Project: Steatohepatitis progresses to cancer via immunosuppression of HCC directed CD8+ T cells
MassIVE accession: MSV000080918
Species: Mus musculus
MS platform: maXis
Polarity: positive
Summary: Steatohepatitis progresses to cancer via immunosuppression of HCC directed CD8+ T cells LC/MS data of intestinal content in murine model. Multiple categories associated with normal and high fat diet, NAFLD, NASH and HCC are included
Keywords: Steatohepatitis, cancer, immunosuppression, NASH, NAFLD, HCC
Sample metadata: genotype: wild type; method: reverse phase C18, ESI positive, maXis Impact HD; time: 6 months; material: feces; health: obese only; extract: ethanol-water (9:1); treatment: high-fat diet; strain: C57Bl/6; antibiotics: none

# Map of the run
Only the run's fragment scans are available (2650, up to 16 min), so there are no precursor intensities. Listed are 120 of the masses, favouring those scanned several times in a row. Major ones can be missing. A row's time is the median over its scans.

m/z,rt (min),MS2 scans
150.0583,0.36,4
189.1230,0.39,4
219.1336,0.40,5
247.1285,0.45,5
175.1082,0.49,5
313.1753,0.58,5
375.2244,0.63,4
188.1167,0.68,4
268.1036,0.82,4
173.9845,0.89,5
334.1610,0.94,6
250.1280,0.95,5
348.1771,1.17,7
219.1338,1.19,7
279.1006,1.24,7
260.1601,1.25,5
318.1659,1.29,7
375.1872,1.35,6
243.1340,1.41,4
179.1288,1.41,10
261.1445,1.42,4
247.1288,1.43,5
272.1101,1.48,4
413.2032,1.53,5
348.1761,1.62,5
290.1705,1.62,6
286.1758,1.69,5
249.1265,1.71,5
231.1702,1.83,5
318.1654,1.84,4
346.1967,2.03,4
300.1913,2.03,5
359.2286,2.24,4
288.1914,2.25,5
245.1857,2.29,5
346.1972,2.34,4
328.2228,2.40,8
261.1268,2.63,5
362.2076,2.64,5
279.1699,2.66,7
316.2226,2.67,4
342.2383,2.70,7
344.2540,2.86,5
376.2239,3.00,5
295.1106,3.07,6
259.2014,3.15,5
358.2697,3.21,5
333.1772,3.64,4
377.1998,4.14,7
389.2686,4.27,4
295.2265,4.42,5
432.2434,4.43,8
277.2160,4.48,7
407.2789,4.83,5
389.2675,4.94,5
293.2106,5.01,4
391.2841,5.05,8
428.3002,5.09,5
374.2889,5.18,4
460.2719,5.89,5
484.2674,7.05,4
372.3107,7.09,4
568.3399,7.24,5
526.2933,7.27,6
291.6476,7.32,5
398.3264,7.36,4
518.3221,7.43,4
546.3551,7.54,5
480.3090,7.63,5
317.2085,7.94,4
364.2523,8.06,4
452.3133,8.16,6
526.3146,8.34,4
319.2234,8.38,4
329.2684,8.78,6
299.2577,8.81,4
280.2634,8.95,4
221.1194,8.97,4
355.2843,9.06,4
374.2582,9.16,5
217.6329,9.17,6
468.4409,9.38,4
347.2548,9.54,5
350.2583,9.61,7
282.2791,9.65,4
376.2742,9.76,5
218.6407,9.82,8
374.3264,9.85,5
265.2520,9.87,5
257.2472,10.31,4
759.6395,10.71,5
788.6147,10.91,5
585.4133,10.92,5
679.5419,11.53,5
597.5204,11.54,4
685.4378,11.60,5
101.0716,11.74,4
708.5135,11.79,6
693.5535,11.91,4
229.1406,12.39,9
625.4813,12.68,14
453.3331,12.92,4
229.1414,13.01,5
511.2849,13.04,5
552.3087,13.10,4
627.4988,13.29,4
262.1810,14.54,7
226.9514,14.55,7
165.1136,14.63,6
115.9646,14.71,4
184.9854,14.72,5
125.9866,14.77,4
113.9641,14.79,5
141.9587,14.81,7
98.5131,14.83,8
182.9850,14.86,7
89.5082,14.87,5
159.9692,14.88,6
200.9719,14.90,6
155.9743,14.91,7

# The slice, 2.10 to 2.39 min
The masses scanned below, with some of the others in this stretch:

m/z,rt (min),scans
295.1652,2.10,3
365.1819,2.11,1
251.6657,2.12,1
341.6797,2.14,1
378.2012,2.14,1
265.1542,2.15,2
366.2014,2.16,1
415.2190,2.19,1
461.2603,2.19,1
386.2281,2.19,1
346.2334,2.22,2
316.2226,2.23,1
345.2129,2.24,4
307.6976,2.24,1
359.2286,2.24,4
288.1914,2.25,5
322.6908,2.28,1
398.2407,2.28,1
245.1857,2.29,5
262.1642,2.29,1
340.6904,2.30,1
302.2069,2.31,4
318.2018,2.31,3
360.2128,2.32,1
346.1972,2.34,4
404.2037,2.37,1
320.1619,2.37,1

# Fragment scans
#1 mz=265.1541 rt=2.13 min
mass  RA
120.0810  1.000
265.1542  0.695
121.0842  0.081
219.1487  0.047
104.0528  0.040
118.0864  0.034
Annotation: Likely Phenylalanylvaline, CC(C)C(NC(=O)C(N)Cc1ccccc1)C(=O)O or a close isomer (C14H20N2O3, [M+H]+). (p = 0.81).
Peak assignments:
- m/z 265.1542 C14H21N2O3+ precursor
- m/z 219.1487 C13H19N2O+ (CH2O2 lost)
- m/z 120.0810 C8H10N+

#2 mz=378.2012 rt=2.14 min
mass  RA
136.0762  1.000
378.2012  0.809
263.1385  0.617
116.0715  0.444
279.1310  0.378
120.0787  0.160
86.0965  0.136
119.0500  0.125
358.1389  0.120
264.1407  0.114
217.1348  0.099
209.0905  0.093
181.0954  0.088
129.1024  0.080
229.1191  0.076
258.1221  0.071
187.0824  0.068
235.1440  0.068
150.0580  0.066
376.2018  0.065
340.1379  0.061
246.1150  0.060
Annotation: Tentatively Val-Tyr-Pro, CC(C)C(N)C(=O)NC(Cc1ccc(O)cc1)C(=O)N1CCCC1C(=O)O or a related isomer (C19H27N3O5, [M+H]+). (p = 0.50).
Structure candidates for C19H27N3O5 [M+H]+, most likely first:
- Val-Tyr-Pro, CC(C)C(N)C(=O)NC(Cc1ccc(O)cc1)C(=O)N1CCCC1C(=O)O 0.13
- Tyr-Val-Pro, CC(C)C(NC(=O)C(N)Cc1ccc(O)cc1)C(=O)N1CCCC1C(=O)O 0.04
- something else 0.83
Peak assignments:
- m/z 378.2012 C19H28N3O5+ precursor
- m/z 263.1385 C14H19N2O3+
- m/z 235.1440 C13H19N2O2+
- m/z 229.1191 C10H17N2O4+
- m/z 217.1348 C13H17N2O+
- m/z 136.0762 C8H10NO+
- m/z 129.1024 C6H13N2O+
- m/z 119.0500 C8H7O+
- m/z 116.0715 C5H10NO2+
- m/z 86.0965 C5H12N+

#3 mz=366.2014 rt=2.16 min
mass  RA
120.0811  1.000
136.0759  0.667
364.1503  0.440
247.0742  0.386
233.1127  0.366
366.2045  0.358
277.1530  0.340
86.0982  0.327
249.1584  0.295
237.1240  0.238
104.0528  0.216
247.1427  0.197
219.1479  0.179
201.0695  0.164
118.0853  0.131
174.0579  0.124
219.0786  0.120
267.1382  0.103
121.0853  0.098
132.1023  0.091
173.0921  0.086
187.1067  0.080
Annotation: C18H28N3O5+; most likely C18H27N3O5 as [M+H]+. No structure assigned. A better scan would help confirm this. (p = 0.70).
Structure candidates for C18H27N3O5 [M+H]+, most likely first:
- Leu-Ala-Tyr, CC(C)CC(N)C(=O)NC(C)C(=O)NC(Cc1ccc(O)cc1)C(=O)O 0.10
- Ile-Ala-Tyr, CCC(C)C(N)C(=O)NC(C)C(=O)NC(Cc1ccc(O)cc1)C(=O)O 0.07
- Ala-Leu-Tyr, CC(C)CC(NC(=O)C(C)N)C(=O)NC(Cc1ccc(O)cc1)C(=O)O 0.07
- Ala-Ile-Tyr, CCC(C)C(NC(=O)C(C)N)C(=O)NC(Cc1ccc(O)cc1)C(=O)O 0.04
- something else 0.72
Peak assignments:
- m/z 366.2045 C18H28N3O5+ precursor
- m/z 267.1382 C16H17N3O+•
- m/z 237.1240 C12H17N2O3+
- m/z 233.1127 C9H17N2O5+
- m/z 201.0695 C16H9+
- m/z 173.0921 C7H13N2O3+
- m/z 136.0759 C8H10NO+
- m/z 132.1023 C6H14NO2+
- m/z 120.0811 C8H10N+

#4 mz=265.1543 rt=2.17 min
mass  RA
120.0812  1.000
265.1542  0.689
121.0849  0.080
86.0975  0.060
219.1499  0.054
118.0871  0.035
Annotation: [M+H]+, C14H20N2O3, CC(C)C(NC(=O)C(N)Cc1ccccc1)C(=O)O, Phenylalanylvaline [level 2] Isomers are not excluded.
Peak assignments:
- m/z 265.1542 C14H21N2O3+ precursor
- m/z 219.1499 C13H19N2O+ (CH2O2 lost)
- m/z 120.0812 C8H10N+ phenylalanine immonium
- m/z 118.0871 C5H12NO2+
- m/z 86.0975 C5H12N+

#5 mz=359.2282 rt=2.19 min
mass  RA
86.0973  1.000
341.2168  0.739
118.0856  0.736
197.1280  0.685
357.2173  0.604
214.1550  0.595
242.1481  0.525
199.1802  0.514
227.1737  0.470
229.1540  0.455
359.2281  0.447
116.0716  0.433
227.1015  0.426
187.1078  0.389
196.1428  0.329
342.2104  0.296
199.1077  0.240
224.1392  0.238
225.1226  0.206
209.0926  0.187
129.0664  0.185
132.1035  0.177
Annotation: Best ion formula, uncertain: C16H31N4O5+. A better scan would help confirm this. (p = 0.79).
Structure candidates for C16H30N4O5 [M+H]+, most likely first:
- Leu-Asn-Ile, CCC(C)C(NC(=O)C(CC(N)=O)NC(=O)C(N)CC(C)C)C(=O)O 0.10
- Leu-Asn-Leu, CC(C)CC(N)C(=O)NC(CC(N)=O)C(=O)NC(CC(C)C)C(=O)O 0.04
- Ile-Asn-Ile, CCC(C)C(N)C(=O)NC(CC(N)=O)C(=O)NC(C(=O)O)C(C)CC 0.04
- something else 0.82
Peak assignments:
- m/z 359.2281 C16H31N4O5+ precursor
- m/z 229.1540 C11H21N2O3+
- m/z 225.1226 C11H17N2O3+
- m/z 224.1392 C11H18N3O2+
- m/z 214.1550 C10H20N3O2+
- m/z 199.1802 C11H23N2O+
- m/z 199.1077 C9H15N2O3+
- m/z 197.1280 C10H17N2O2+
- m/z 187.1078 C8H15N2O3+
- m/z 129.0664 C5H9N2O2+
- m/z 118.0856 C5H12NO2+
- m/z 116.0716 C5H10NO2+
- m/z 86.0973 C5H12N+

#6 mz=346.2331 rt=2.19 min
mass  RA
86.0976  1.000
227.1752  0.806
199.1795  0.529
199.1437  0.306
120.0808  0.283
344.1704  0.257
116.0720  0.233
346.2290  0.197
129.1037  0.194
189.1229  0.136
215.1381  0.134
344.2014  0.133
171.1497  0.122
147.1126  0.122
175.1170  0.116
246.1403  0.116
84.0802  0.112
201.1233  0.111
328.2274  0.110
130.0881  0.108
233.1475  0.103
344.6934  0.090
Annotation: Composition C16H32N3O5+; not identified further. A better scan would help confirm this.

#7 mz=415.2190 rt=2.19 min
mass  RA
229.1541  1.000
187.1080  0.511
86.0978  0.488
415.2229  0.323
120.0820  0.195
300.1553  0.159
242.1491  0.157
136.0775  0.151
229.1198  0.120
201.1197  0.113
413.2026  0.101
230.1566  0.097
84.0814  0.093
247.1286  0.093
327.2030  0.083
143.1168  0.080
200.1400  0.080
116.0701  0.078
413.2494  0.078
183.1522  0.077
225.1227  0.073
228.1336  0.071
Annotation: C18H31N4O7+; most likely C18H30N4O7 as [M+H]+. No structure assigned. A better scan would help confirm this. (p = 0.84).
Peak assignments:
- m/z 415.2229 C18H31N4O7+ precursor
- m/z 327.2030 C15H27N4O4+ (C3H4O3 lost)
- m/z 300.1553 C13H22N3O5+
- m/z 247.1286 C10H19N2O5+
- m/z 242.1491 C11H20N3O3+
- m/z 229.1541 C11H21N2O3+
- m/z 229.1198 C10H17N2O4+
- m/z 228.1336 C10H18N3O3+
- m/z 225.1227 C11H17N2O3+
- m/z 200.1400 C9H18N3O2+
- m/z 187.1080 C8H15N2O3+
- m/z 116.0701 C5H10NO2+
- m/z 84.0814 C5H10N+

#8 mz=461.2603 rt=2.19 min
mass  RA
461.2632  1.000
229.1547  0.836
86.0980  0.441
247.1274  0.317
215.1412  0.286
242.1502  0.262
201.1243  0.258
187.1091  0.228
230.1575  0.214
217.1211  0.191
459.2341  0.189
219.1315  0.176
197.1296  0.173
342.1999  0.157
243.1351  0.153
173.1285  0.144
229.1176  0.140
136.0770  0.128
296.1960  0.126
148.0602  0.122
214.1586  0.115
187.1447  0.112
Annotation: C20H37N4O8+; most likely C20H36N4O8 as [M+H]+. No structure assigned. A better scan would help confirm this. (p = 0.86).
Peak assignments:
- m/z 461.2632 C20H37N4O8+ precursor
- m/z 296.1960 C15H26N3O3+
- m/z 243.1351 C11H19N2O4+
- m/z 242.1502 C11H20N3O3+
- m/z 229.1547 C11H21N2O3+
- m/z 229.1176 C10H17N2O4+
- m/z 217.1211 C12H15N3O+•
- m/z 215.1412 C13H17N3+•
- m/z 214.1586 C15H20N+
- m/z 201.1243 C9H17N2O3+
- m/z 197.1296 C10H17N2O2+
- m/z 187.1447 C9H19N2O2+
- m/z 173.1285 C8H17N2O2+
- m/z 148.0602 C5H10NO4+

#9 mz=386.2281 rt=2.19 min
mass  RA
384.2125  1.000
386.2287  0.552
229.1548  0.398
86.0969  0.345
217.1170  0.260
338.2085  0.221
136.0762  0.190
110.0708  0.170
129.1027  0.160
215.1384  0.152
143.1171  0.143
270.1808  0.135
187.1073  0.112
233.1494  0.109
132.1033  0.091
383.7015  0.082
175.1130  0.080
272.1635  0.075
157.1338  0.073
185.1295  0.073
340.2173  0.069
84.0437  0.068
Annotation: Best ion formula, uncertain: C18H32N3O6+. (p = 0.82).
Peak assignments:
- m/z 386.2287 C18H32N3O6+ precursor
- m/z 338.2085 C17H28N3O4+ (CH4O2 lost)
- m/z 270.1808 C13H24N3O3+
- m/z 233.1494 C10H21N2O4+
- m/z 229.1548 C11H21N2O3+
- m/z 215.1384 C10H19N2O3+
- m/z 187.1073 C8H15N2O3+
- m/z 185.1295 C9H17N2O2+
- m/z 157.1338 C8H17N2O+
- m/z 143.1171 C7H15N2O+
- m/z 136.0762 C8H10NO+
- m/z 129.1027 C6H13N2O+
- m/z 110.0708 C5H8N3+
- m/z 86.0969 C5H12N+
- m/z 84.0437 C4H6NO+

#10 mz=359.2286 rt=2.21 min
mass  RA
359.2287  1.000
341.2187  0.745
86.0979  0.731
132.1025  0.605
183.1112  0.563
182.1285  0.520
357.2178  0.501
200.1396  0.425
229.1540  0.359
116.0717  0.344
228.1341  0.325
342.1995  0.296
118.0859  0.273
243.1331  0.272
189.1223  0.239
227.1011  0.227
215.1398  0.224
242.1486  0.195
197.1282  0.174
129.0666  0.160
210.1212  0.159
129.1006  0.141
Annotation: C16H31N4O5+; most likely C16H30N4O5 as [M+H]+. No structure assigned. (p = 0.96).
Peak assignments:
- m/z 359.2287 C16H31N4O5+ precursor
- m/z 341.2187 C16H29N4O4+ (H2O lost)
- m/z 243.1331 C11H19N2O4+
- m/z 229.1540 C11H21N2O3+
- m/z 228.1341 C10H18N3O3+
- m/z 215.1398 C10H19N2O3+
- m/z 200.1396 C9H18N3O2+
- m/z 197.1282 C10H17N2O2+
- m/z 182.1285 C9H16N3O+
- m/z 132.1025 C6H14NO2+
- m/z 129.0666 C5H9N2O2+
- m/z 118.0859 C5H12NO2+
- m/z 116.0717 C5H10NO2+

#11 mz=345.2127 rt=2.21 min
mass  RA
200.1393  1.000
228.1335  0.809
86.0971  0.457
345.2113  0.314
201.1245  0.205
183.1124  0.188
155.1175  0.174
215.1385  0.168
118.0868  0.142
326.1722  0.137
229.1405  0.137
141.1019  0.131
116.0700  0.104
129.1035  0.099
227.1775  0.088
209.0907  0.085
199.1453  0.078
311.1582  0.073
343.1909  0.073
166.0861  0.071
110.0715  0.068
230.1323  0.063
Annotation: C15H29N4O5+; most likely C15H28N4O5 as [M+H]+. No structure assigned. (p = 0.74).
Peak assignments:
- m/z 345.2113 C15H29N4O5+ precursor
- m/z 228.1335 C10H18N3O3+
- m/z 215.1385 C10H19N2O3+
- m/z 201.1245 C9H17N2O3+
- m/z 200.1393 C9H18N3O2+
- m/z 199.1453 C10H19N2O2+
- m/z 183.1124 C9H15N2O2+
- m/z 166.0861 C9H12NO2+
- m/z 155.1175 C8H15N2O+
- m/z 141.1019 C7H13N2O+
- m/z 118.0868 C5H12NO2+
- m/z 116.0700 C5H10NO2+
- m/z 110.0715 C5H8N3+
- m/z 86.0971 C5H12N+

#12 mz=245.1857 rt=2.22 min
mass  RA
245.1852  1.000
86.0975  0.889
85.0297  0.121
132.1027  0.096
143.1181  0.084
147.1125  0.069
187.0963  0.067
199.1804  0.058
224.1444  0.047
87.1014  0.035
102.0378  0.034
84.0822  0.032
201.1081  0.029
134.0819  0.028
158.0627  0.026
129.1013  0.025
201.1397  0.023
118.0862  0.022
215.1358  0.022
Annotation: C12H25N2O3+; most likely C12H24N2O3 as [M+H]+. No structure assigned. A better scan would help confirm this. (p = 0.84).
Structure candidates for C12H24N2O3 [M+H]+, most likely first:
- Leucylleucine, CC(C)CC(N)C(=O)NC(CC(C)C)C(=O)O 0.23
- H-Leu-Ile-OH, CCC(C)C(NC(=O)C(N)CC(C)C)C(=O)O 0.07
- H-Ile-Leu-OH, CCC(C)C(N)C(=O)NC(CC(C)C)C(=O)O 0.05
- 2-(2-aminohexanoylamino)-4-methylpentanoic acid, CCCCC(N)C(=O)NC(CC(C)C)C(=O)O 0.03
- something else 0.62
Peak assignments:
- m/z 245.1852 C12H25N2O3+ precursor
- m/z 199.1804 C11H23N2O+ (CH2O2 lost)
- m/z 147.1125 C6H15N2O2+ (C6H10O lost)
- m/z 143.1181 C7H15N2O+
- m/z 132.1027 C6H14NO2+
- m/z 86.0975 C5H12N+

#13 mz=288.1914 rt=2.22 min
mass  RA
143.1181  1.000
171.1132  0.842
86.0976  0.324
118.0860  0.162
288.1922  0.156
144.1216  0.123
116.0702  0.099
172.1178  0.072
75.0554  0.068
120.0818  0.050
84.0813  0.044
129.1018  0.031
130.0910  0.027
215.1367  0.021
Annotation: C13H26N3O4+; most likely C13H25N3O4 as [M+H]+. No structure assigned. (p = 0.98).
Structure candidates for C13H25N3O4 [M+H]+, most likely first:
- Gly-Ile-Val, CCC(C)C(NC(=O)CN)C(=O)NC(C(=O)O)C(C)C 0.17
- Gly-Leu-Val, CC(C)CC(NC(=O)CN)C(=O)NC(C(=O)O)C(C)C 0.09
- Gly-Val-Ile, CCC(C)C(NC(=O)C(NC(=O)CN)C(C)C)C(=O)O 0.03
- something else 0.71
Peak assignments:
- m/z 288.1922 C13H26N3O4+ precursor
- m/z 171.1132 C8H15N2O2+
- m/z 143.1181 C7H15N2O+
- m/z 120.0818 C8H10N+
- m/z 118.0860 C5H12NO2+
- m/z 116.0702 C5H10NO2+
- m/z 84.0813 C5H10N+
- m/z 75.0554 C2H7N2O+

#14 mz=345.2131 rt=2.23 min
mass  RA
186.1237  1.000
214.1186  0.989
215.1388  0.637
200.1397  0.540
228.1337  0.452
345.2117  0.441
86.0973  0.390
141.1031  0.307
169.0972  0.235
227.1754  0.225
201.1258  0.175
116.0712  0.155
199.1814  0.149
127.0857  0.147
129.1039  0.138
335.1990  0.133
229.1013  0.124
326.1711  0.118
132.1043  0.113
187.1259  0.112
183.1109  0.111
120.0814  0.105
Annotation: C15H29N4O5+; most likely C15H28N4O5 as [M+H]+. No structure assigned. (p = 0.98).
Structure candidates for C15H28N4O5 [M+H]+, most likely first:
- Asn-Val-Ile, CCC(C)C(NC(=O)C(NC(=O)C(N)CC(N)=O)C(C)C)C(=O)O 0.07
- Asn-Val-Leu, CC(C)CC(NC(=O)C(NC(=O)C(N)CC(N)=O)C(C)C)C(=O)O 0.05
- Asn-Ile-Val, CCC(C)C(NC(=O)C(N)CC(N)=O)C(=O)NC(C(=O)O)C(C)C 0.03
- something else 0.85
Peak assignments:
- m/z 345.2117 C15H29N4O5+ precursor
- m/z 228.1337 C10H18N3O3+
- m/z 227.1754 C12H23N2O2+
- m/z 215.1388 C10H19N2O3+
- m/z 214.1186 C9H16N3O3+
- m/z 201.1258 C12H15N3+•
- m/z 200.1397 C9H18N3O2+
- m/z 199.1814 C11H23N2O+
- m/z 186.1237 C8H16N3O2+
- m/z 169.0972 C8H13N2O2+
- m/z 141.1031 C7H13N2O+
- m/z 120.0814 C8H10N+
- m/z 116.0712 C5H10NO2+
- m/z 86.0973 C5H12N+

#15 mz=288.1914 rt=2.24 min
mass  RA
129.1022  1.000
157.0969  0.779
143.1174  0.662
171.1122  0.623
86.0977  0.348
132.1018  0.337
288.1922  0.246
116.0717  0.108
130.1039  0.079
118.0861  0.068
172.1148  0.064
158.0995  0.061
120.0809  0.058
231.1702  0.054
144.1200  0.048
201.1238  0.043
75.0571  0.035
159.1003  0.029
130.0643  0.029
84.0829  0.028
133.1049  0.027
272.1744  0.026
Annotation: C13H26N3O4+; most likely C13H25N3O4 as [M+H]+. No structure assigned. (p = 0.99).
Structure candidates for C13H25N3O4 [M+H]+, most likely first:
- Gly-Val-Leu, CC(C)CC(NC(=O)C(NC(=O)CN)C(C)C)C(=O)O 0.16
- Gly-Leu-Val, CC(C)CC(NC(=O)CN)C(=O)NC(C(=O)O)C(C)C 0.11
- Gly-Val-Ile, CCC(C)C(NC(=O)C(NC(=O)CN)C(C)C)C(=O)O 0.09
- Gly-Ile-Val, CCC(C)C(NC(=O)CN)C(=O)NC(C(=O)O)C(C)C 0.07
- something else 0.57
Peak assignments:
- m/z 288.1922 C13H26N3O4+ precursor
- m/z 231.1702 C11H23N2O3+ (C2H3NO lost)
- m/z 201.1238 C9H17N2O3+ (C4H9NO lost)
- m/z 171.1122 C8H15N2O2+
- m/z 157.0969 C7H13N2O2+
- m/z 143.1174 C7H15N2O+
- m/z 132.1018 C6H14NO2+
- m/z 129.1022 C6H13N2O+
- m/z 120.0809 C8H10N+
- m/z 118.0861 C5H12NO2+
- m/z 116.0717 C5H10NO2+

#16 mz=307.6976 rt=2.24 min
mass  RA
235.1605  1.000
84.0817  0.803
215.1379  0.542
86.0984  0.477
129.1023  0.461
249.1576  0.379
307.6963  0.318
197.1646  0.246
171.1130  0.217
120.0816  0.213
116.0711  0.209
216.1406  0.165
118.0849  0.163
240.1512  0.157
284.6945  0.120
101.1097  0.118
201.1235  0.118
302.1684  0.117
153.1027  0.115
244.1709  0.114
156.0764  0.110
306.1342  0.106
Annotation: Small ions: 84.0817 C5H10N+. Commonly read as 84.0817 (lysine or pipecolate immonium), though other structures fit. Formula: undetermined. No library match.

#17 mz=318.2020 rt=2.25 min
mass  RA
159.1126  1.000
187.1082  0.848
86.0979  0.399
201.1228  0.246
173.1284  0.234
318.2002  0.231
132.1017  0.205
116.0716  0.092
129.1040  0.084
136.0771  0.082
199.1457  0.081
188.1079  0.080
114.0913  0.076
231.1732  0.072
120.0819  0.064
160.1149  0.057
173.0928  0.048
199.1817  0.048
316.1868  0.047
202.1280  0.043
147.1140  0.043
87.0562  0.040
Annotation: C14H28N3O5+; most likely C14H27N3O5 as [M+H]+. No structure assigned. (p = 0.93).
Structure candidates for C14H27N3O5 [M+H]+, most likely first:
- Ser-Val-Leu, CC(C)CC(NC(=O)C(NC(=O)C(N)CO)C(C)C)C(=O)O 0.25
- Ser-Val-Ile, CCC(C)C(NC(=O)C(NC(=O)C(N)CO)C(C)C)C(=O)O 0.12
- something else 0.63
Peak assignments:
- m/z 318.2002 C14H28N3O5+ precursor
- m/z 201.1228 C9H17N2O3+
- m/z 199.1817 C11H23N2O+
- m/z 188.1079 C12H14NO+
- m/z 187.1082 C8H15N2O3+
- m/z 173.1284 C8H17N2O2+
- m/z 173.0928 C7H13N2O3+
- m/z 159.1126 C7H15N2O2+
- m/z 147.1140 C6H15N2O2+
- m/z 132.1017 C6H14NO2+
- m/z 120.0819 C8H10N+
- m/z 116.0716 C5H10NO2+
- m/z 114.0913 C6H12NO+
- m/z 87.0562 C3H7N2O+

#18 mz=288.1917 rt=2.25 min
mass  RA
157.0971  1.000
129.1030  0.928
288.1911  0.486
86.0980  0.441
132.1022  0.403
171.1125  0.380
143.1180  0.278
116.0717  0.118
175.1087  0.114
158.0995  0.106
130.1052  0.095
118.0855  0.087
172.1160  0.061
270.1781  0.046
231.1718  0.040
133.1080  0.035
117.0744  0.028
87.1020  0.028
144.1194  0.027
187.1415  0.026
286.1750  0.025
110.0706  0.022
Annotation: C13H26N3O4+; most likely C13H25N3O4 as [M+H]+. No structure assigned. (p = 1.00).
Structure candidates for C13H25N3O4 [M+H]+, most likely first:
- Gly-Val-Leu, CC(C)CC(NC(=O)C(NC(=O)CN)C(C)C)C(=O)O 0.16
- Gly-Leu-Val, CC(C)CC(NC(=O)CN)C(=O)NC(C(=O)O)C(C)C 0.11
- Gly-Val-Ile, CCC(C)C(NC(=O)C(NC(=O)CN)C(C)C)C(=O)O 0.09
- Gly-Ile-Val, CCC(C)C(NC(=O)CN)C(=O)NC(C(=O)O)C(C)C 0.07
- something else 0.57
Peak assignments:
- m/z 288.1911 C13H26N3O4+ precursor
- m/z 231.1718 C11H23N2O3+ (C2H3NO lost)
- m/z 175.1087 C7H15N2O3+
- m/z 171.1125 C8H15N2O2+
- m/z 157.0971 C7H13N2O2+
- m/z 143.1180 C7H15N2O+
- m/z 132.1022 C6H14NO2+
- m/z 129.1030 C6H13N2O+
- m/z 118.0855 C5H12NO2+
- m/z 116.0717 C5H10NO2+

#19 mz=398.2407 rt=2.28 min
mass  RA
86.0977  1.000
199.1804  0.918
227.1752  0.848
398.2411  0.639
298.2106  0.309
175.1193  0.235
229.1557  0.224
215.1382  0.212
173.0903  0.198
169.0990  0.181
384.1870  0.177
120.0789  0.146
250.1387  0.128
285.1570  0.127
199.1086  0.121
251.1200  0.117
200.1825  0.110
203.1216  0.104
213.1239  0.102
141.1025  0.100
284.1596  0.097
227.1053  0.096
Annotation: Small ions: 141.1025 C7H13N2O+. Formula: undetermined. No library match.

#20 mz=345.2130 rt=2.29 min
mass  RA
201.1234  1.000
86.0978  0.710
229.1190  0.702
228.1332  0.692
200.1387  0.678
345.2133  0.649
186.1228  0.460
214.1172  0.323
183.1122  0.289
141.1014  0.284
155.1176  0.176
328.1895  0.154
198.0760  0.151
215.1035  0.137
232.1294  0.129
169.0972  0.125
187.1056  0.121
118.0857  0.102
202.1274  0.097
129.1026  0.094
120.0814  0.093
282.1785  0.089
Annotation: C15H29N4O5+; most likely C15H28N4O5 as [M+H]+. No structure assigned. (p = 0.98).
Peak assignments:
- m/z 345.2133 C15H29N4O5+ precursor
- m/z 232.1294 C9H18N3O4+
- m/z 229.1190 C10H17N2O4+
- m/z 215.1035 C9H15N2O4+
- m/z 201.1234 C9H17N2O3+
- m/z 200.1387 C9H18N3O2+
- m/z 198.0760 C9H12NO4+
- m/z 183.1122 C9H15N2O2+
- m/z 169.0972 C8H13N2O2+
- m/z 155.1176 C8H15N2O+
- m/z 129.1026 C6H13N2O+
- m/z 120.0814 C8H10N+
- m/z 118.0857 C5H12NO2+

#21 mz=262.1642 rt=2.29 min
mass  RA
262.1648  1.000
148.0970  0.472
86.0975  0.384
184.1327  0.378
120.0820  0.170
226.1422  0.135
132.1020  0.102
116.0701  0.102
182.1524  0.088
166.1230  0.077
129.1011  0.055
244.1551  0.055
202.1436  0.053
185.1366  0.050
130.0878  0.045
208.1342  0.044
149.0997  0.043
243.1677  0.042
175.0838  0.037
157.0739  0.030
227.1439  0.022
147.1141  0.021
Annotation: C12H24NO5+; most likely C12H23NO5 as [M+H]+. No structure assigned. (p = 0.96).
Peak assignments:
- m/z 262.1648 C12H24NO5+ precursor
- m/z 244.1551 C12H22NO4+ (H2O lost)
- m/z 208.1342 C12H18NO2+ (3 H2O lost)
- m/z 202.1436 C10H20NO3+ (C2H4O2 lost)
- m/z 184.1327 C10H18NO2+ (C2H6O3 lost)
- m/z 166.1230 C10H16NO+
- m/z 148.0970 C6H14NO3+
- m/z 132.1020 C6H14NO2+
- m/z 116.0701 C5H10NO2+
- m/z 86.0975 C5H12N+

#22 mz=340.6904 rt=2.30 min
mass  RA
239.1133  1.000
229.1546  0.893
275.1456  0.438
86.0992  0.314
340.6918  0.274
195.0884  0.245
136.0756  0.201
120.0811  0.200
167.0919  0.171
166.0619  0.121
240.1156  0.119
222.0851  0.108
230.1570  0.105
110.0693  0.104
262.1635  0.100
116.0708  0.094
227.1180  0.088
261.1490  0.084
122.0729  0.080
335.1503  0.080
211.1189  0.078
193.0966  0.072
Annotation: Small ions: 120.0811 C8H10N+, 116.0708 C5H10NO2+. Commonly read as 120.0811 (phenylalanine immonium), though other structures fit. Formula: undetermined. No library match.

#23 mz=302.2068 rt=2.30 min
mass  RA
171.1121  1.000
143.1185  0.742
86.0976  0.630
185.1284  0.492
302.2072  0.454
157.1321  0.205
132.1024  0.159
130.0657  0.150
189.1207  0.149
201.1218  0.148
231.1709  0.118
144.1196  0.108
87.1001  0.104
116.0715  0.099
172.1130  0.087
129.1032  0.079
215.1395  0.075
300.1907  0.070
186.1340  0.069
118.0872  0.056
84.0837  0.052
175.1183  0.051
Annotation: C14H28N3O4+; most likely C14H27N3O4 as [M+H]+. No structure assigned. (p = 0.93).
Structure candidates for C14H27N3O4 [M+H]+, most likely first:
- Ala-Leu-Val, CC(C)CC(NC(=O)C(C)N)C(=O)NC(C(=O)O)C(C)C 0.17
- Ala-Ile-Val, CCC(C)C(NC(=O)C(C)N)C(=O)NC(C(=O)O)C(C)C 0.09
- Ala-Val-Leu, CC(C)CC(NC(=O)C(NC(=O)C(C)N)C(C)C)C(=O)O 0.03
- something else 0.71
Peak assignments:
- m/z 302.2072 C14H28N3O4+ precursor
- m/z 231.1709 C11H23N2O3+ (C3H5NO lost)
- m/z 215.1395 C10H19N2O3+ (C4H9NO lost)
- m/z 185.1284 C9H17N2O2+
- m/z 171.1121 C8H15N2O2+
- m/z 143.1185 C7H15N2O+
- m/z 132.1024 C6H14NO2+
- m/z 130.0657 C9H8N+
- m/z 129.1032 C6H13N2O+
- m/z 118.0872 C5H12NO2+
- m/z 116.0715 C5H10NO2+

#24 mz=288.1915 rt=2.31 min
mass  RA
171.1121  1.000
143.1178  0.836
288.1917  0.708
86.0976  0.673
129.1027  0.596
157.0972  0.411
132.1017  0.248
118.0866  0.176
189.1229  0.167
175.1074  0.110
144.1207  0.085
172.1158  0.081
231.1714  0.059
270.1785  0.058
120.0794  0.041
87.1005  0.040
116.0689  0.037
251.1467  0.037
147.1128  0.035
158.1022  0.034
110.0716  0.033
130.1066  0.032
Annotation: C13H26N3O4+; most likely C13H25N3O4 as [M+H]+. No structure assigned. (p = 0.98).
Structure candidates for C13H25N3O4 [M+H]+, most likely first:
- Gly-Val-Leu, CC(C)CC(NC(=O)C(NC(=O)CN)C(C)C)C(=O)O 0.16
- Gly-Leu-Val, CC(C)CC(NC(=O)CN)C(=O)NC(C(=O)O)C(C)C 0.11
- Gly-Val-Ile, CCC(C)C(NC(=O)C(NC(=O)CN)C(C)C)C(=O)O 0.09
- Gly-Ile-Val, CCC(C)C(NC(=O)CN)C(=O)NC(C(=O)O)C(C)C 0.07
- something else 0.57
Peak assignments:
- m/z 288.1917 C13H26N3O4+ precursor
- m/z 231.1714 C11H23N2O3+ (C2H3NO lost)
- m/z 189.1229 C8H17N2O3+ (C5H9NO lost)
- m/z 175.1074 C7H15N2O3+
- m/z 171.1121 C8H15N2O2+
- m/z 157.0972 C7H13N2O2+
- m/z 143.1178 C7H15N2O+
- m/z 132.1017 C6H14NO2+
- m/z 129.1027 C6H13N2O+
- m/z 118.0866 C5H12NO2+

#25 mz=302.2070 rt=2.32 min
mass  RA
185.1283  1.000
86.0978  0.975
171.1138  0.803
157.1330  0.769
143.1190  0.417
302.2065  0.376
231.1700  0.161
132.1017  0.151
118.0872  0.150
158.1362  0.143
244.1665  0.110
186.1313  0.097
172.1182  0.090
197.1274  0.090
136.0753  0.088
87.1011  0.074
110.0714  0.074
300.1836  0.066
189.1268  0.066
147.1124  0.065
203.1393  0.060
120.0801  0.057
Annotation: C14H28N3O4+; most likely C14H27N3O4 as [M+H]+. No structure assigned. (p = 0.98).
Structure candidates for C14H27N3O4 [M+H]+, most likely first:
- Ala-Leu-Val, CC(C)CC(NC(=O)C(C)N)C(=O)NC(C(=O)O)C(C)C 0.18
- Ala-Ile-Val, CCC(C)C(NC(=O)C(C)N)C(=O)NC(C(=O)O)C(C)C 0.09
- Ala-Val-Leu, CC(C)CC(NC(=O)C(NC(=O)C(C)N)C(C)C)C(=O)O 0.03
- something else 0.70
Peak assignments:
- m/z 302.2065 C14H28N3O4+ precursor
- m/z 244.1665 C11H22N3O3+ (C3H6O lost)
- m/z 231.1700 C11H23N2O3+ (C3H5NO lost)
- m/z 203.1393 C9H19N2O3+ (C5H9NO lost)
- m/z 189.1268 C13H17O+
- m/z 185.1283 C9H17N2O2+
- m/z 171.1138 C8H15N2O2+
- m/z 157.1330 C8H17N2O+
- m/z 147.1124 C6H15N2O2+
- m/z 143.1190 C7H15N2O+
- m/z 136.0753 C8H10NO+
- m/z 132.1017 C6H14NO2+
- m/z 120.0801 C8H10N+
- m/z 118.0872 C5H12NO2+
- m/z 110.0714 C5H8N3+

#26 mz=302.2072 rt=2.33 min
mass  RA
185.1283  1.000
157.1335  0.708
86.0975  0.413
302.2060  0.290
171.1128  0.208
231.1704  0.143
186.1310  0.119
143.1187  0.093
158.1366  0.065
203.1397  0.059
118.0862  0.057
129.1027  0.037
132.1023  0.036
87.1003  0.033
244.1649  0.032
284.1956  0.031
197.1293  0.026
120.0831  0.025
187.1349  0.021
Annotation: C14H28N3O4+; most likely C14H27N3O4 as [M+H]+. No structure assigned. (p = 1.00).
Structure candidates for C14H27N3O4 [M+H]+, most likely first:
- Ala-Leu-Val, CC(C)CC(NC(=O)C(C)N)C(=O)NC(C(=O)O)C(C)C 0.18
- Ala-Ile-Val, CCC(C)C(NC(=O)C(C)N)C(=O)NC(C(=O)O)C(C)C 0.09
- Ala-Val-Leu, CC(C)CC(NC(=O)C(NC(=O)C(C)N)C(C)C)C(=O)O 0.03
- something else 0.70
Peak assignments:
- m/z 302.2060 C14H28N3O4+ precursor
- m/z 231.1704 C11H23N2O3+ (C3H5NO lost)
- m/z 203.1397 C9H19N2O3+ (C5H9NO lost)
- m/z 185.1283 C9H17N2O2+
- m/z 171.1128 C8H15N2O2+
- m/z 157.1335 C8H17N2O+
- m/z 143.1187 C7H15N2O+
- m/z 118.0862 C5H12NO2+
- m/z 86.0975 C5H12N+

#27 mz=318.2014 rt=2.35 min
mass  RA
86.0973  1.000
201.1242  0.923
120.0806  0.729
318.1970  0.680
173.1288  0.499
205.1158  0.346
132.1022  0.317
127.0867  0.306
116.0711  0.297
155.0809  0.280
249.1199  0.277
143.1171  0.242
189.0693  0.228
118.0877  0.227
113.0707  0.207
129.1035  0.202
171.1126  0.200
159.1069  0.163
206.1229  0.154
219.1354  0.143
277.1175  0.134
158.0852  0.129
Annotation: Candidate ion formulas, none certain: C14H28N3O5+ 0.79. Top candidate: [M+H]+ of C14H27N3O5. Under C14H28N3O5+: fragments: 219.1354 C9H19N2O4+, 201.1242 C9H17N2O3+, 173.1288 C8H17N2O2+, 171.1126 C8H15N2O2+, 155.0809 C7H11N2O2+, 132.1022 C6H14NO2+, 127.0867 C6H11N2O+, 120.0806 C8H10N+, 116.0711 C5H10NO2+, 113.0707 C5H9N2O+, 86.0973 C5H12N+. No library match.

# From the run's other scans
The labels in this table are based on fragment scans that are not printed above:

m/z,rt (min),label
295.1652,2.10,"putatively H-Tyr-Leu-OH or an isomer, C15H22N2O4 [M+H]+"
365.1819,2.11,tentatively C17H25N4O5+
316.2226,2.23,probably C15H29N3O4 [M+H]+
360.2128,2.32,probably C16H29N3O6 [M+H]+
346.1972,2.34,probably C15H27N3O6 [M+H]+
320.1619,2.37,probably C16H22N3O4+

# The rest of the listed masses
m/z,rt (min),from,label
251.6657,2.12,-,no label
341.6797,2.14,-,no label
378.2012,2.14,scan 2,"tentatively Val-Tyr-Pro or an isomer, C19H27N3O5 [M+H]+"
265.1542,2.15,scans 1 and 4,"likely Phenylalanylvaline or an isomer, C14H20N2O3 [M+H]+"
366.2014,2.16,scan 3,probably C18H27N3O5 [M+H]+
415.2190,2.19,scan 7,probably C18H30N4O7 [M+H]+
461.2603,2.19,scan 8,probably C20H36N4O8 [M+H]+
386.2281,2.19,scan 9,tentatively C18H32N3O6+
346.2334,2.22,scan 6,probably C16H32N3O5+
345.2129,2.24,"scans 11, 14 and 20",probably C15H28N4O5 [M+H]+
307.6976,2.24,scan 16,no label
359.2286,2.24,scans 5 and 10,probably C16H30N4O5 [M+H]+
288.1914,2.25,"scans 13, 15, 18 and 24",probably C13H25N3O4 [M+H]+
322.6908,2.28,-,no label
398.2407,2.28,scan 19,no label
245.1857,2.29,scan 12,probably C12H24N2O3 [M+H]+
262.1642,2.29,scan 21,probably C12H23NO5 [M+H]+
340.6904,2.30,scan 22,no label
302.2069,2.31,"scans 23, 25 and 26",probably C14H27N3O4 [M+H]+
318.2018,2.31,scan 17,probably C14H27N3O5 [M+H]+
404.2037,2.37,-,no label